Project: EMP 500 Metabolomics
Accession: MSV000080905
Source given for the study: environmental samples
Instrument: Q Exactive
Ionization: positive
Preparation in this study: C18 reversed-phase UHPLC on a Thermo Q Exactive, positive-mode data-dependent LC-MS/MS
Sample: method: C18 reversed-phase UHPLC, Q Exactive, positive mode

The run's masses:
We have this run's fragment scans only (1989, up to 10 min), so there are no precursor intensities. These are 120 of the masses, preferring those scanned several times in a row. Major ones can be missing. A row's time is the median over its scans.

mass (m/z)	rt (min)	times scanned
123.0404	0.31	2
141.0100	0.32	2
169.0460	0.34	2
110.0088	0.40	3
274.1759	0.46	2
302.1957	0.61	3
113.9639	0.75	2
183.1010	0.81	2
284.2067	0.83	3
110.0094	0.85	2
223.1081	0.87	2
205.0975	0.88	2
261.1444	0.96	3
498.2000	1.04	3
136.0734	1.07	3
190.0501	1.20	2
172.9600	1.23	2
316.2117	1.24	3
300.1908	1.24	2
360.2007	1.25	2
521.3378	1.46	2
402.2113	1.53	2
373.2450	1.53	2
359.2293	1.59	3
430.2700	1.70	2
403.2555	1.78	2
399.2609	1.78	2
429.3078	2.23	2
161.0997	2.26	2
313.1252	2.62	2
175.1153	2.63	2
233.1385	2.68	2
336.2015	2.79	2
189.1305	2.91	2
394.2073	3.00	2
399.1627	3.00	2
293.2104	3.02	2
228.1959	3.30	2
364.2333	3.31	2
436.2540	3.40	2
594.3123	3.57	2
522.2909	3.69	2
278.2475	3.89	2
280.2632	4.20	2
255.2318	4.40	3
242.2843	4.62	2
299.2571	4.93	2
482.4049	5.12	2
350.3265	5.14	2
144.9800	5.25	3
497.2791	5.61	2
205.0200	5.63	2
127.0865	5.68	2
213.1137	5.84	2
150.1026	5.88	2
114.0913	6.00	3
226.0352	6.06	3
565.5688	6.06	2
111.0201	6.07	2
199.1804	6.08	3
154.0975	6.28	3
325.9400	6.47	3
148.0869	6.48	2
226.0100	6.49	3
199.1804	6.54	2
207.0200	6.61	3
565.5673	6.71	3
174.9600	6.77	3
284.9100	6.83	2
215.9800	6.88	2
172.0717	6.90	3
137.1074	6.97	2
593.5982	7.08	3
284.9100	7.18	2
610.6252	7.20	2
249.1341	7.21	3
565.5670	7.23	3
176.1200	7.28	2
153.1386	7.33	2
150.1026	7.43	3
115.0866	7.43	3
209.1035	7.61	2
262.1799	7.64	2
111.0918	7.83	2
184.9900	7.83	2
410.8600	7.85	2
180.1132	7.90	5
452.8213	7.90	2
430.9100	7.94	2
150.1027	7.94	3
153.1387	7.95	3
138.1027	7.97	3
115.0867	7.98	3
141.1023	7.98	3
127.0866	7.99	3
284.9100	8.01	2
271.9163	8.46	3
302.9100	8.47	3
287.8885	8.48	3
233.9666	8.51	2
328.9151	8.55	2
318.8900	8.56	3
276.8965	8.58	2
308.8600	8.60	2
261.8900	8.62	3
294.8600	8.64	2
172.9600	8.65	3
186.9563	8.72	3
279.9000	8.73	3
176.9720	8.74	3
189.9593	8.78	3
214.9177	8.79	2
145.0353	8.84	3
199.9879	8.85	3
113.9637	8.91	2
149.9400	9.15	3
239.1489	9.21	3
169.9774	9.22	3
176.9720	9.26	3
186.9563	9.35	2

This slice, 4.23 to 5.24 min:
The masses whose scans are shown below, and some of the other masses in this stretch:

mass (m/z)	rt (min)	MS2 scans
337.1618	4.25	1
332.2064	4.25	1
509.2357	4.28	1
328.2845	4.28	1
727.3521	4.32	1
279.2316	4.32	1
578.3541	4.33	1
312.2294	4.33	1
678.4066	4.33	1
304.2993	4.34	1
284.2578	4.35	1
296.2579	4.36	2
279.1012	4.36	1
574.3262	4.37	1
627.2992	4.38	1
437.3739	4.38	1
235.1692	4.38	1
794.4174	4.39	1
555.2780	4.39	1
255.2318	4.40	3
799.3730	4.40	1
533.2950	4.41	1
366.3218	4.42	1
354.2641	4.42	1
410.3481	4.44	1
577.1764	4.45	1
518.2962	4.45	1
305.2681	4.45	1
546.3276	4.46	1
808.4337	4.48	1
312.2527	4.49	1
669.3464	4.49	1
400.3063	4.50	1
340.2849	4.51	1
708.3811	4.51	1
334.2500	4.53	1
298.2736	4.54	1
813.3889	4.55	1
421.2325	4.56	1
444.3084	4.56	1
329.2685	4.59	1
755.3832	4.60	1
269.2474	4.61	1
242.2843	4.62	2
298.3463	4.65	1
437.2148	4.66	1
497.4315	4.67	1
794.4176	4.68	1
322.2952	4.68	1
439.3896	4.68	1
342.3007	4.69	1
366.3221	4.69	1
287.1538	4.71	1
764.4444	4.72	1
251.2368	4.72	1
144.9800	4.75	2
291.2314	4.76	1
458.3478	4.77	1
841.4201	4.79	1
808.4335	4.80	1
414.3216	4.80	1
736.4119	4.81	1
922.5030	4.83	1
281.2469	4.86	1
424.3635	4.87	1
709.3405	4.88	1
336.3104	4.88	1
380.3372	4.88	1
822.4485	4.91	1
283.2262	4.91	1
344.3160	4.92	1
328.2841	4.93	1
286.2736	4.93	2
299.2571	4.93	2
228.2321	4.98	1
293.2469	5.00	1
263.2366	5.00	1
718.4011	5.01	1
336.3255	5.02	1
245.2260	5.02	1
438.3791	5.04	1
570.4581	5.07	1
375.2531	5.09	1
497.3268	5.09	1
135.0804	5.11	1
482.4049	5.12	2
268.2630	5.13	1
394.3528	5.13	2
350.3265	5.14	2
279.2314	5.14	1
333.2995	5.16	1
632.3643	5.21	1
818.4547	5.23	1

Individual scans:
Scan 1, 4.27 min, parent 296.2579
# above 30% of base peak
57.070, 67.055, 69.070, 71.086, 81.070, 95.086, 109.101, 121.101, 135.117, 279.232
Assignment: The ion is C18H34NO2+. Confidence 0.99.
Annotated peaks:
  279.232: C18H31O2+
  135.117: C10H15+
  121.101: C9H13+
  109.101: C8H13+
  95.086: C7H11+
  81.070: C6H9+
  71.086: C5H11+
  69.070: C5H9+
  67.055: C5H7+
  57.070: C4H9+

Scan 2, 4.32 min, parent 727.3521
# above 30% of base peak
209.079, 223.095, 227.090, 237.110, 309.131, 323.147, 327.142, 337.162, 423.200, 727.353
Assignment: C34H56NaO15+; most likely C34H56O15 as [M+Na]+. No structure assigned. This scan alone may not settle the call. Confidence 0.84.
Annotated peaks:
  727.353: precursor
  337.162: C16H26NaO6+
  327.142: C14H24NaO7+
  323.147: C15H24NaO6+
  309.131: C14H22NaO6+
  237.110: C11H18NaO4+
  227.090: C9H16NaO5+
  223.095: C10H16NaO4+
  209.079: C9H14NaO4+

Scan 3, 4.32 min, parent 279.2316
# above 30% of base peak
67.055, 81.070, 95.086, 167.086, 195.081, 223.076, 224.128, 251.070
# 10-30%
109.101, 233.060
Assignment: The ion is C18H31O2+. This scan alone may not settle the call. Much of the strong signal is not assigned to this ion.

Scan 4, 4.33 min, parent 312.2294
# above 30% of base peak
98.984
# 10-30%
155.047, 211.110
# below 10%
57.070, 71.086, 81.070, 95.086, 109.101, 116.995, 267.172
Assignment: C14H35NO4P+; most likely C14H31O4P as [M+NH4]+. No structure assigned. Confidence 0.71. Class: Organic phosphoric acids and derivatives.
Annotated peaks:
  267.172: C12H28O4P+
  211.110: C8H20O4P+
  155.047: C4H12O4P+
  98.984: H4O4P+
Chance of each structure for C14H31O4P [M+NH4]+:
  11% dibutyl hexyl phosphate, CCCCCCOP(=O)(OCCCC)OCCCC
  4% butyl ethyl octyl phosphate, CCCCCCCCOP(=O)(OCC)OCCCC
  85% not listed

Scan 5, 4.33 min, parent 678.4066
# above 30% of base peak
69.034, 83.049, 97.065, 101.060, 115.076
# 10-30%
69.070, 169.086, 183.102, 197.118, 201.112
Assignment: C33H60NO13+; most likely C33H56O13 as [M+NH4]+. No structure assigned. Confidence 0.94.
Annotated peaks:
  201.112: C10H17O4+
  197.118: C11H17O3+
  183.102: C10H15O3+
  169.086: C9H13O3+
  115.076: C6H11O2+
  101.060: C5H9O2+
  97.065: C6H9O+
  83.049: C5H7O+
  69.070: C5H9+
  69.034: C4H5O+

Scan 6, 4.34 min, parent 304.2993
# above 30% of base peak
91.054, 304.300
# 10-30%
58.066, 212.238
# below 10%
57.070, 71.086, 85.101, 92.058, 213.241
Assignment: [M]+ of C21H38N; probably Benzododecinium, CCCCCCCCCCCC[N+](C)(C)Cc1ccccc1 or a near isomer. Confidence 0.70.
Annotated peaks:
  304.300: precursor
  212.238: C14H30N+
  91.054: C7H7+
  58.066: C3H8N+

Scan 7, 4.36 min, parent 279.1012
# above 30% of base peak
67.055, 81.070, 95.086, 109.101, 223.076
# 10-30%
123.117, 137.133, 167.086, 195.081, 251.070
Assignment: Ion formula probably C18H15O3+. Confidence 0.76.
Annotated peaks:
  251.070: C16H11O3+
  223.076: C15H11O2+
  195.081: C14H11O+
  167.086: C13H11+
  81.070: C6H9+
  67.055: C5H7+

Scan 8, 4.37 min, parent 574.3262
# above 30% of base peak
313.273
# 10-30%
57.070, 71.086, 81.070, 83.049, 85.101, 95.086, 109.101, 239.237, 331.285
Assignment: A weak lead: SQMG 16:0, C25H48O11S, [M+NH4]+. Confidence 0.57.
Annotated peaks:
  331.285: C19H39O4+
  313.273: C19H37O3+
  239.237: C16H31O+
  109.101: C8H13+
  95.086: C7H11+
  85.101: C6H13+
  83.049: C5H7O+
  81.070: C6H9+
  71.086: C5H11+
  57.070: C4H9+

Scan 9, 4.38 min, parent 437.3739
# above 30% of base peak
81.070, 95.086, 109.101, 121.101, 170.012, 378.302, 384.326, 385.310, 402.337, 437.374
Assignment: Mass differences fit H2O + NH3 to 402.337, C3H9N to 378.302. By mass alone: 121.101 C9H13+, 109.101 C8H13+, 95.086 C7H11+, 81.070 C6H9+.

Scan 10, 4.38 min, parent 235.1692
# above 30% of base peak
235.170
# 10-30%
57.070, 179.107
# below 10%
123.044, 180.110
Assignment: Tentatively 3,5-Ditert-butyl-4-hydroxybenzaldehyde, CC(C)(C)c1cc(C=O)cc(C(C)(C)C)c1O or a related isomer (C15H22O2, [M+H]+). Confidence 0.59.
Annotated peaks:
  235.170: precursor
  179.107: C11H15O2+
  123.044: C7H7O2+
  57.070: C4H9+
Chance of each structure for C15H22O2 [M+H]+:
  44% 3,5-Ditert-butyl-4-hydroxybenzaldehyde, CC(C)(C)c1cc(C=O)cc(C(C)(C)C)c1O
  6% 3,5-Di-tert-butylsalicylaldehyde, CC(C)(C)c1cc(C=O)c(O)c(C(C)(C)C)c1
  50% not listed

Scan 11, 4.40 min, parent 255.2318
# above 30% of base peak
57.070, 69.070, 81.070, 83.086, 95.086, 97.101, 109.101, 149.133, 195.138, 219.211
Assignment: The ion is C16H31O2+. Confidence 1.00. Class: Fatty Acyls.
Annotated peaks:
  219.211: C16H27+
  109.101: C8H13+
  97.101: C7H13+
  95.086: C7H11+
  83.086: C6H11+
  81.070: C6H9+
  69.070: C5H9+
  57.070: C4H9+

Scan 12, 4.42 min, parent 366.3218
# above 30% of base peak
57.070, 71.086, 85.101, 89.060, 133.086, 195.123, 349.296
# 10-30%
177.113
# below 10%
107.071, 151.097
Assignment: C19H44NO5+; most likely C19H40O5 as [M+NH4]+. No structure assigned. Confidence 1.00. Class: Organooxygen compounds.
Annotated peaks:
  349.296: C19H41O5+
  195.123: C8H19O5+
  151.097: C6H15O4+
  107.071: C4H11O3+
  85.101: C6H13+
  71.086: C5H11+
  57.070: C4H9+
Chance of each structure for C19H40O5 [M+NH4]+:
  50% 2-[2-[2-(2-undecoxyethoxy)ethoxy]ethoxy]ethanol, CCCCCCCCCCCOCCOCCOCCOCCO
  4% 2-[2-[2-[2-(9-methyldecoxy)ethoxy]ethoxy]ethoxy]ethanol, CC(C)CCCCCCCCOCCOCCOCCOCCO
  46% not listed

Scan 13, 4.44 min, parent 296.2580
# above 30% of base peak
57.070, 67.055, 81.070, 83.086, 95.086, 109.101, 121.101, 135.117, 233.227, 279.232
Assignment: The ion is C18H34NO2+. Confidence 1.00.
Annotated peaks:
  279.232: C18H31O2+
  233.227: C17H29+
  135.117: C10H15+
  121.101: C9H13+
  109.101: C8H13+
  95.086: C7H11+
  83.086: C6H11+
  81.070: C6H9+
  67.055: C5H7+
  57.070: C4H9+

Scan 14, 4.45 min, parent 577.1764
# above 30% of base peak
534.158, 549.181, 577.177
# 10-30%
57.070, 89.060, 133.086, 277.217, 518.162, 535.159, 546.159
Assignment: Candidate ion formulas, none certain: C24H33O16+, score 0.55. Top candidate: [M+H]+ of C24H32O16. Assuming C24H33O16+: assigned ions: 549.181 C23H33O15+, 277.217 C18H29O2+, 133.086 C6H13O3+, 89.060 C4H9O2+, 57.070 C4H9+. Mass differences fit CO to 549.181.

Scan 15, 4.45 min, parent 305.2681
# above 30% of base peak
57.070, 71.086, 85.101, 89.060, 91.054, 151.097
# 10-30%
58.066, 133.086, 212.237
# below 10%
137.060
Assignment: Tentatively 2-[2-(2-undecoxyethoxy)ethoxy]ethanol, CCCCCCCCCCCOCCOCCOCCO or a related isomer (C17H36O4, [M+H]+). Confidence 0.68. Class: Organooxygen compounds.
Annotated peaks:
  151.097: C6H15O4+
  91.054: C7H7+
  85.101: C6H13+
  71.086: C5H11+
  57.070: C4H9+

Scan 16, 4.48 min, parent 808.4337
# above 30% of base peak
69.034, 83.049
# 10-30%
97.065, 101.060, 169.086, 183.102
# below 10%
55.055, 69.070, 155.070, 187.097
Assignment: C38H66NO17+; most likely C38H62O17 as [M+NH4]+. No structure assigned. Confidence 0.74.
Annotated peaks:
  187.097: C9H15O4+
  183.102: C10H15O3+
  169.086: C9H13O3+
  155.070: C8H11O3+
  101.060: C5H9O2+
  97.065: C6H9O+
  83.049: C5H7O+
  69.070: C5H9+
  69.034: C4H5O+
  55.055: C4H7+

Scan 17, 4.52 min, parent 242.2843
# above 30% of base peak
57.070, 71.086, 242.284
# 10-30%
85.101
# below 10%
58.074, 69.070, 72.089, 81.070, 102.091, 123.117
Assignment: The ion is C16H36N+. Confidence 1.00. Class: Organonitrogen compounds.
Annotated peaks:
  242.284: precursor
  85.101: C6H13+
  71.086: C5H11+
  57.070: C4H9+

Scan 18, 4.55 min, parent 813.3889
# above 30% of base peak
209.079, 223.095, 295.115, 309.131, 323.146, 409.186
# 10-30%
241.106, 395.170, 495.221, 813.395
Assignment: Appears at about the same time as scan 16, and together they fit one molecule, C38H62O17, as [M+NH4]+ there and [M+Na]+ here. So this ion is probably C38H62NaO17+.
Annotated peaks:
  813.395: precursor
  323.146: C15H24NaO6+
  309.131: C14H22NaO6+
  295.115: C13H20NaO6+
  223.095: C10H16NaO4+
  209.079: C9H14NaO4+

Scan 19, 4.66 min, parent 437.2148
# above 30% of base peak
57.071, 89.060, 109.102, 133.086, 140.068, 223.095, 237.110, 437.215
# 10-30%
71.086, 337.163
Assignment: By mass alone: 109.102 C8H13+, 89.060 C4H9O2+, 71.086 C5H11+, 57.071 C4H9+. Often a marker: 89.060 (polyethylene glycol unit); isomers are possible.

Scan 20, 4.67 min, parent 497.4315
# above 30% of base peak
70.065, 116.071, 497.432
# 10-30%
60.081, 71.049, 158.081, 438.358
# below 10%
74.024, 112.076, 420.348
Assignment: Ion formula probably C29H57N2O4+. Confidence 0.76. Class: Carboxylic acids and derivatives.
Annotated peaks:
  497.432: precursor
  438.358: C26H48NO4+
  420.348: C26H46NO3+
  158.081: C7H12NO3+
  116.071: C5H10NO2+
  112.076: C6H10NO+
  74.024: C2H4NO2+
  71.049: C4H7O+
  70.065: C4H8N+
  60.081: C3H10N+

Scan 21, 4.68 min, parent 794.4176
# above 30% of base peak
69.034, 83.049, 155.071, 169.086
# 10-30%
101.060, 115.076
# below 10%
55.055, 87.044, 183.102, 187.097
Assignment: C37H64NO17+; most likely C37H60O17 as [M+NH4]+. No structure assigned. Confidence 0.96. Class: Carboxylic acids and derivatives.
Annotated peaks:
  187.097: C9H15O4+
  183.102: C10H15O3+
  169.086: C9H13O3+
  155.071: C8H11O3+
  115.076: C6H11O2+
  101.060: C5H9O2+
  87.044: C4H7O2+
  83.049: C5H7O+
  69.034: C4H5O+
  55.055: C4H7+

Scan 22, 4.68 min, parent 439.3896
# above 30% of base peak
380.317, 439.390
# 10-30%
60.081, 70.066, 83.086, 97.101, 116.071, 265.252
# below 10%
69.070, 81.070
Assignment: Candidate ion formulas, none certain: C26H51N2O3+, score 0.65. Top candidate: [M+H]+ of C26H50N2O3. Assuming C26H51N2O3+: assigned product ions: 380.317 C23H42NO3+, 265.252 C18H33O+, 116.071 C5H10NO2+, 97.101 C7H13+, 83.086 C6H11+, 81.070 C6H9+, 70.066 C4H8N+, 69.070 C5H9+, 60.081 C3H10N+. Mass differences fit C3H9N to 380.317.

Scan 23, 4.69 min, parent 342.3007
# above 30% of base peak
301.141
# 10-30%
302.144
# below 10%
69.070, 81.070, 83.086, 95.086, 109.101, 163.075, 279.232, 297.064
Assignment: C20H40NO3+; most likely C20H36O3 as [M+NH4]+. No structure assigned. Much of the strong signal is not assigned to this ion.

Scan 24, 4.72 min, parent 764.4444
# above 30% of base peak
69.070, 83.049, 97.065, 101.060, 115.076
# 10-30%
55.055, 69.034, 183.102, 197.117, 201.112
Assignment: By mass alone: 69.070 C5H9+, 69.034 C4H5O+, 55.055 C4H7+.

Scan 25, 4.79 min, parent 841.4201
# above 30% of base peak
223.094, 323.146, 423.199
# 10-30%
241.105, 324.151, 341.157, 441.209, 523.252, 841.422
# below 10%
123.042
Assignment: Ion formula probably C40H66NaO17+. Confidence 0.68.
Annotated peaks:
  841.422: precursor
  341.157: C15H26NaO7+
  323.146: C15H24NaO6+
  241.105: C10H18NaO5+
  223.094: C10H16NaO4+
  123.042: C5H8NaO2+

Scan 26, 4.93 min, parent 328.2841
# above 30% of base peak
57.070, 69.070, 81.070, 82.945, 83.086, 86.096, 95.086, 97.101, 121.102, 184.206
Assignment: C19H38NO3+; most likely C19H37NO3 as [M+H]+. No structure assigned. Confidence 0.96.
Annotated peaks:
  184.206: C12H26N+
  121.102: C9H13+
  97.101: C7H13+
  95.086: C7H11+
  86.096: C5H12N+
  83.086: C6H11+
  81.070: C6H9+
  69.070: C5H9+
  57.070: C4H9+

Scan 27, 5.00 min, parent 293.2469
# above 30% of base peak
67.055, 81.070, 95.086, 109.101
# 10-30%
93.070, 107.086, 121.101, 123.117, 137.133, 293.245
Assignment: The ion is C19H33O2+. Confidence 1.00. Class: Fatty Acyls.
Annotated peaks:
  293.245: precursor
  137.133: C10H17+
  123.117: C9H15+
  121.101: C9H13+
  109.101: C8H13+
  107.086: C8H11+
  95.086: C7H11+
  93.070: C7H9+
  81.070: C6H9+
  67.055: C5H7+

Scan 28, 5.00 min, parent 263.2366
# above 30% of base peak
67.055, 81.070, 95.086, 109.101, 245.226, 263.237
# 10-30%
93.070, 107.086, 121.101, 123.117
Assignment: The ion is C18H31O+. Confidence 1.00. Class: Fatty Acyls.
Annotated peaks:
  263.237: precursor
  245.226: C18H29+
  123.117: C9H15+
  121.101: C9H13+
  109.101: C8H13+
  107.086: C8H11+
  95.086: C7H11+
  93.070: C7H9+
  81.070: C6H9+
  67.055: C5H7+

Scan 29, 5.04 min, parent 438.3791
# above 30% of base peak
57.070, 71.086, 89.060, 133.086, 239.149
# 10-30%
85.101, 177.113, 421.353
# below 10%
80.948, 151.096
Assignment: C23H52NO6+; most likely C23H48O6 as [M+NH4]+. No structure assigned. Confidence 0.98. Class: Organooxygen compounds.
Annotated peaks:
  421.353: C23H49O6+
  239.149: C10H23O6+
  151.096: C6H15O4+
  85.101: C6H13+
  71.086: C5H11+
  57.070: C4H9+

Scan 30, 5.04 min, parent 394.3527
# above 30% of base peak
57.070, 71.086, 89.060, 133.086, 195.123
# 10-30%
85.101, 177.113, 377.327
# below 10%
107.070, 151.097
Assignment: C21H48NO5+; most likely C21H44O5 as [M+NH4]+. No structure assigned. Confidence 0.99. Class: Organooxygen compounds.
Annotated peaks:
  377.327: C21H45O5+
  195.123: C8H19O5+
  151.097: C6H15O4+
  107.070: C4H11O3+
  85.101: C6H13+
  71.086: C5H11+
  57.070: C4H9+

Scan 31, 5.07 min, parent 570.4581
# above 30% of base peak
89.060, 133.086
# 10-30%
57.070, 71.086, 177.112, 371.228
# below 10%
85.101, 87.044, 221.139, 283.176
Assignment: C29H64NO9+; most likely C29H60O9 as [M+NH4]+. No structure assigned. Confidence 0.95.
Annotated peaks:
  371.228: C16H35O9+
  177.112: C8H17O4+
  133.086: C6H13O3+
  89.060: C4H9O2+
  87.044: C4H7O2+
  85.101: C6H13+
  71.086: C5H11+
  57.070: C4H9+
Chance of each structure for C29H60O9 [M+NH4]+:
  26% CCCCCCCCCCCC(C)OCCOCCOCCOCCOCCOCCOCCOCCO
  14% CCCCCCCCCCCCCOCCOCCOCCOCCOCCOCCOCCOCCO
  4% CCCCCCCCCCC(CC)OCCOCCOCCOCCOCCOCCOCCOCCO (in silico)
  3% CCCCCCC(CCCCCC)OCCOCCOCCOCCOCCOCCOCCOCCO (in silico)
  53% not listed

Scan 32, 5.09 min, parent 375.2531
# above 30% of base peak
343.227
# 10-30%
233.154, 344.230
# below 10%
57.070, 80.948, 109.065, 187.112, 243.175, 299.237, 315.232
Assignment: C23H35O4+; most likely C23H34O4 as [M+H]+. No structure assigned. Confidence 0.97. Class: Organooxygen compounds.
Annotated peaks:
  343.227: C22H31O3+
  233.154: C15H21O2+
  57.070: C4H9+
Chance of each structure for C23H34O4 [M+H]+:
  10% COC(=O)C1CCCCC1C(=O)c1cc(C(C)(C)C)c(O)c(C(C)(C)C)c1 (in silico)
  90% not listed

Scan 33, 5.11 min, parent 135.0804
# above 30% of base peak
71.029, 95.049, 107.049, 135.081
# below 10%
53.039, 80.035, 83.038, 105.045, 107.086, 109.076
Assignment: The ion is C9H11O+. Confidence 0.94.
Annotated peaks:
  135.081: precursor
  107.086: C8H11+
  107.049: C7H7O+
  95.049: C6H7O+
  53.039: C4H5+

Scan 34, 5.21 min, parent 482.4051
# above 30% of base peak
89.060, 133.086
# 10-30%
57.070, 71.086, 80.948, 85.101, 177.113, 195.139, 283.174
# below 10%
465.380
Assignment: C25H56NO7+; most likely C25H52O7 as [M+NH4]+. No structure assigned. Confidence 0.96.
Annotated peaks:
  465.380: C25H53O7+
  283.174: C12H27O7+
  195.139: C12H19O2+
  85.101: C6H13+
  71.086: C5H11+
  57.070: C4H9+

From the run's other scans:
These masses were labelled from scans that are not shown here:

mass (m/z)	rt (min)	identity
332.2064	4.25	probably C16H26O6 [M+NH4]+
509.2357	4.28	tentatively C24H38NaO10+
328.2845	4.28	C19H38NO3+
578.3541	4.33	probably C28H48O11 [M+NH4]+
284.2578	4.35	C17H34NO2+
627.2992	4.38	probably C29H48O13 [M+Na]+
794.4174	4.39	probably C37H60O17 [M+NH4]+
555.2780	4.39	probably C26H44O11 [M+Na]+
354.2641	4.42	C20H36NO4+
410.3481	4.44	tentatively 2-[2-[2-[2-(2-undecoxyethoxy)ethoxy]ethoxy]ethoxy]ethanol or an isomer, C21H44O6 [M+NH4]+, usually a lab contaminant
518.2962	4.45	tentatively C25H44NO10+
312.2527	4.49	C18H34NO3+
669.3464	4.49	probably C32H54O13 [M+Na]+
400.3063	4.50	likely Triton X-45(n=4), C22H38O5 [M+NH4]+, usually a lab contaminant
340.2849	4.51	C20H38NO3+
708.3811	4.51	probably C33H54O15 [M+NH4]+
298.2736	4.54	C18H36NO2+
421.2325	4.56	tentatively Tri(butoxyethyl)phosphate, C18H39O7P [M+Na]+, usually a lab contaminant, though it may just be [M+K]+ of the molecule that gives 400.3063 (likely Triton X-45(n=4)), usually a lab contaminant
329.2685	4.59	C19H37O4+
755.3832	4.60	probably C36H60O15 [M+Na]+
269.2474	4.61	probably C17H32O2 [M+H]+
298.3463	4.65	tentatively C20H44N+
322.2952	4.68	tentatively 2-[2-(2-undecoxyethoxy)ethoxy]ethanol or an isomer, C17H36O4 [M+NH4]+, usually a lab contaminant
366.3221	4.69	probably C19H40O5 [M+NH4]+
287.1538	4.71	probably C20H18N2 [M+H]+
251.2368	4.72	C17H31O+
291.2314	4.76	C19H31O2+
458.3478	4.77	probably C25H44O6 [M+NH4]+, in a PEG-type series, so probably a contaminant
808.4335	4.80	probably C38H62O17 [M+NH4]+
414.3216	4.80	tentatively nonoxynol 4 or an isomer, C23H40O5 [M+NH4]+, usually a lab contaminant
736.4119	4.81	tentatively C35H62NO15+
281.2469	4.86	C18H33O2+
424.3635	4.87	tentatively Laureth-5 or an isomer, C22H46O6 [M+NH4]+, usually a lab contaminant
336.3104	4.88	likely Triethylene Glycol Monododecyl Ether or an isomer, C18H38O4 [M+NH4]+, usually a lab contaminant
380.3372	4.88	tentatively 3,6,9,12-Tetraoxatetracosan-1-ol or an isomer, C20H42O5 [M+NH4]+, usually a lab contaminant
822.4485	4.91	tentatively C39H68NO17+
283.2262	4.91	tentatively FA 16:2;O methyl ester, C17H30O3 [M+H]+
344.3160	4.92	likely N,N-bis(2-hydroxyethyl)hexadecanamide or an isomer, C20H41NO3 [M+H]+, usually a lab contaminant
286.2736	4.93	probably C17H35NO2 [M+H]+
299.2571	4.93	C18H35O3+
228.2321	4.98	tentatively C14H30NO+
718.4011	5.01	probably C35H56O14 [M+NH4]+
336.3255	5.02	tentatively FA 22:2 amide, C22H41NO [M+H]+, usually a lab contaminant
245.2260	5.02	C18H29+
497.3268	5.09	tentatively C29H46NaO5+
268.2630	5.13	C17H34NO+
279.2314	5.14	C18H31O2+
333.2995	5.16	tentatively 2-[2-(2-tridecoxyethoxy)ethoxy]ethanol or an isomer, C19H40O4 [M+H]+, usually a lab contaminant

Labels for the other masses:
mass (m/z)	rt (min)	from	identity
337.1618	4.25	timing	probably [M+Na]+ of the molecule that gives 332.2064 (C16H26O6)
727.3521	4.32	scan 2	probably C34H56O15 [M+Na]+
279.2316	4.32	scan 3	probably C18H31O2+ (the spectrum may be mixed)
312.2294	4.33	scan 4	probably C14H31O4P [M+NH4]+
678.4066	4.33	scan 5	probably C33H56O13 [M+NH4]+
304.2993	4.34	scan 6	likely Benzododecinium or an isomer, C21H38N [M]+, usually a lab contaminant
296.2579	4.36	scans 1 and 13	C18H34NO2+
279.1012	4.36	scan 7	tentatively C18H15O3+
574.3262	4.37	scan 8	tentatively SQMG 16:0, C25H48O11S [M+NH4]+
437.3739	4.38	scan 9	unlabelled
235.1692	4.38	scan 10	tentatively 3,5-Ditert-butyl-4-hydroxybenzaldehyde or an isomer, C15H22O2 [M+H]+, usually a lab contaminant
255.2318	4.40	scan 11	C16H31O2+
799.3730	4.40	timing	probably [M+Na]+ of the molecule that gives 794.4174 (C37H60O17)
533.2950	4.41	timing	probably [M+H]+ of the molecule that gives 555.2780 (C26H44O11)
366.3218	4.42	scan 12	probably C19H40O5 [M+NH4]+
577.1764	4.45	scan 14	unlabelled
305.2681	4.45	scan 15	tentatively 2-[2-(2-undecoxyethoxy)ethoxy]ethanol or an isomer, C17H36O4 [M+H]+, usually a lab contaminant
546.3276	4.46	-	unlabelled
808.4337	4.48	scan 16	probably C38H62O17 [M+NH4]+
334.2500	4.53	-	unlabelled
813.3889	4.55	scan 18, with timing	probably [M+Na]+ of the molecule that gives 808.4337 (C38H62O17)
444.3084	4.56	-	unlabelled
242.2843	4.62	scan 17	C16H36N+
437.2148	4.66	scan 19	unlabelled
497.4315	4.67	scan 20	tentatively C29H57N2O4+
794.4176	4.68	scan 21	probably C37H60O17 [M+NH4]+
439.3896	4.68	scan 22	unlabelled
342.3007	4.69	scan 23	probably C20H36O3 [M+NH4]+ (the spectrum may be mixed)
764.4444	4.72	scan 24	unlabelled
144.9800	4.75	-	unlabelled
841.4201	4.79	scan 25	tentatively C40H66NaO17+
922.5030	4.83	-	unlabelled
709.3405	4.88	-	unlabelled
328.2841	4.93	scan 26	probably C19H37NO3 [M+H]+
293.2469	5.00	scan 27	C19H33O2+
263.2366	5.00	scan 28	C18H31O+
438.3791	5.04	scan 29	probably C23H48O6 [M+NH4]+, in a PEG-type series, so probably a contaminant
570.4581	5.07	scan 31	probably C29H60O9 [M+NH4]+, in a PEG-type series, so probably a contaminant
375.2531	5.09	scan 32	probably C23H34O4 [M+H]+
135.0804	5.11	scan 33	C9H11O+
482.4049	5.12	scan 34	probably C25H52O7 [M+NH4]+, in a PEG-type series, so probably a contaminant
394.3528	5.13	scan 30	probably C21H44O5 [M+NH4]+, in a PEG-type series, so probably a contaminant
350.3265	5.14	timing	probably [M+NH4]+ of the molecule that gives 333.2995 (tentatively 2-[2-(2-tridecoxyethoxy)ethoxy]ethanol or an isomer), usually a lab contaminant
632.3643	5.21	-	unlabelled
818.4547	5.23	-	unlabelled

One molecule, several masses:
- At 4.25 min, 2 masses probably come from one molecule, C16H26O6: 332.2064 [M+NH4]+ and 337.1618 [M+Na]+.
- At 4.39 min, 2 masses probably come from one molecule, C37H60O17: 794.4174 [M+NH4]+ and 799.3730 [M+Na]+.
- At 4.39 min, 2 masses probably come from one molecule, C26H44O11: 555.2780 [M+Na]+ and 533.2950 [M+H]+.
- At 4.48 min, 2 masses probably come from one molecule, C38H62O17: 808.4337 [M+NH4]+ and 813.3889 [M+Na]+.
- At 5.16 min, 2 masses probably come from one molecule, tentatively 2-[2-(2-tridecoxyethoxy)ethoxy]ethanol or an isomer (C19H40O4), usually a lab contaminant: 333.2995 [M+H]+ and 350.3265 [M+NH4]+.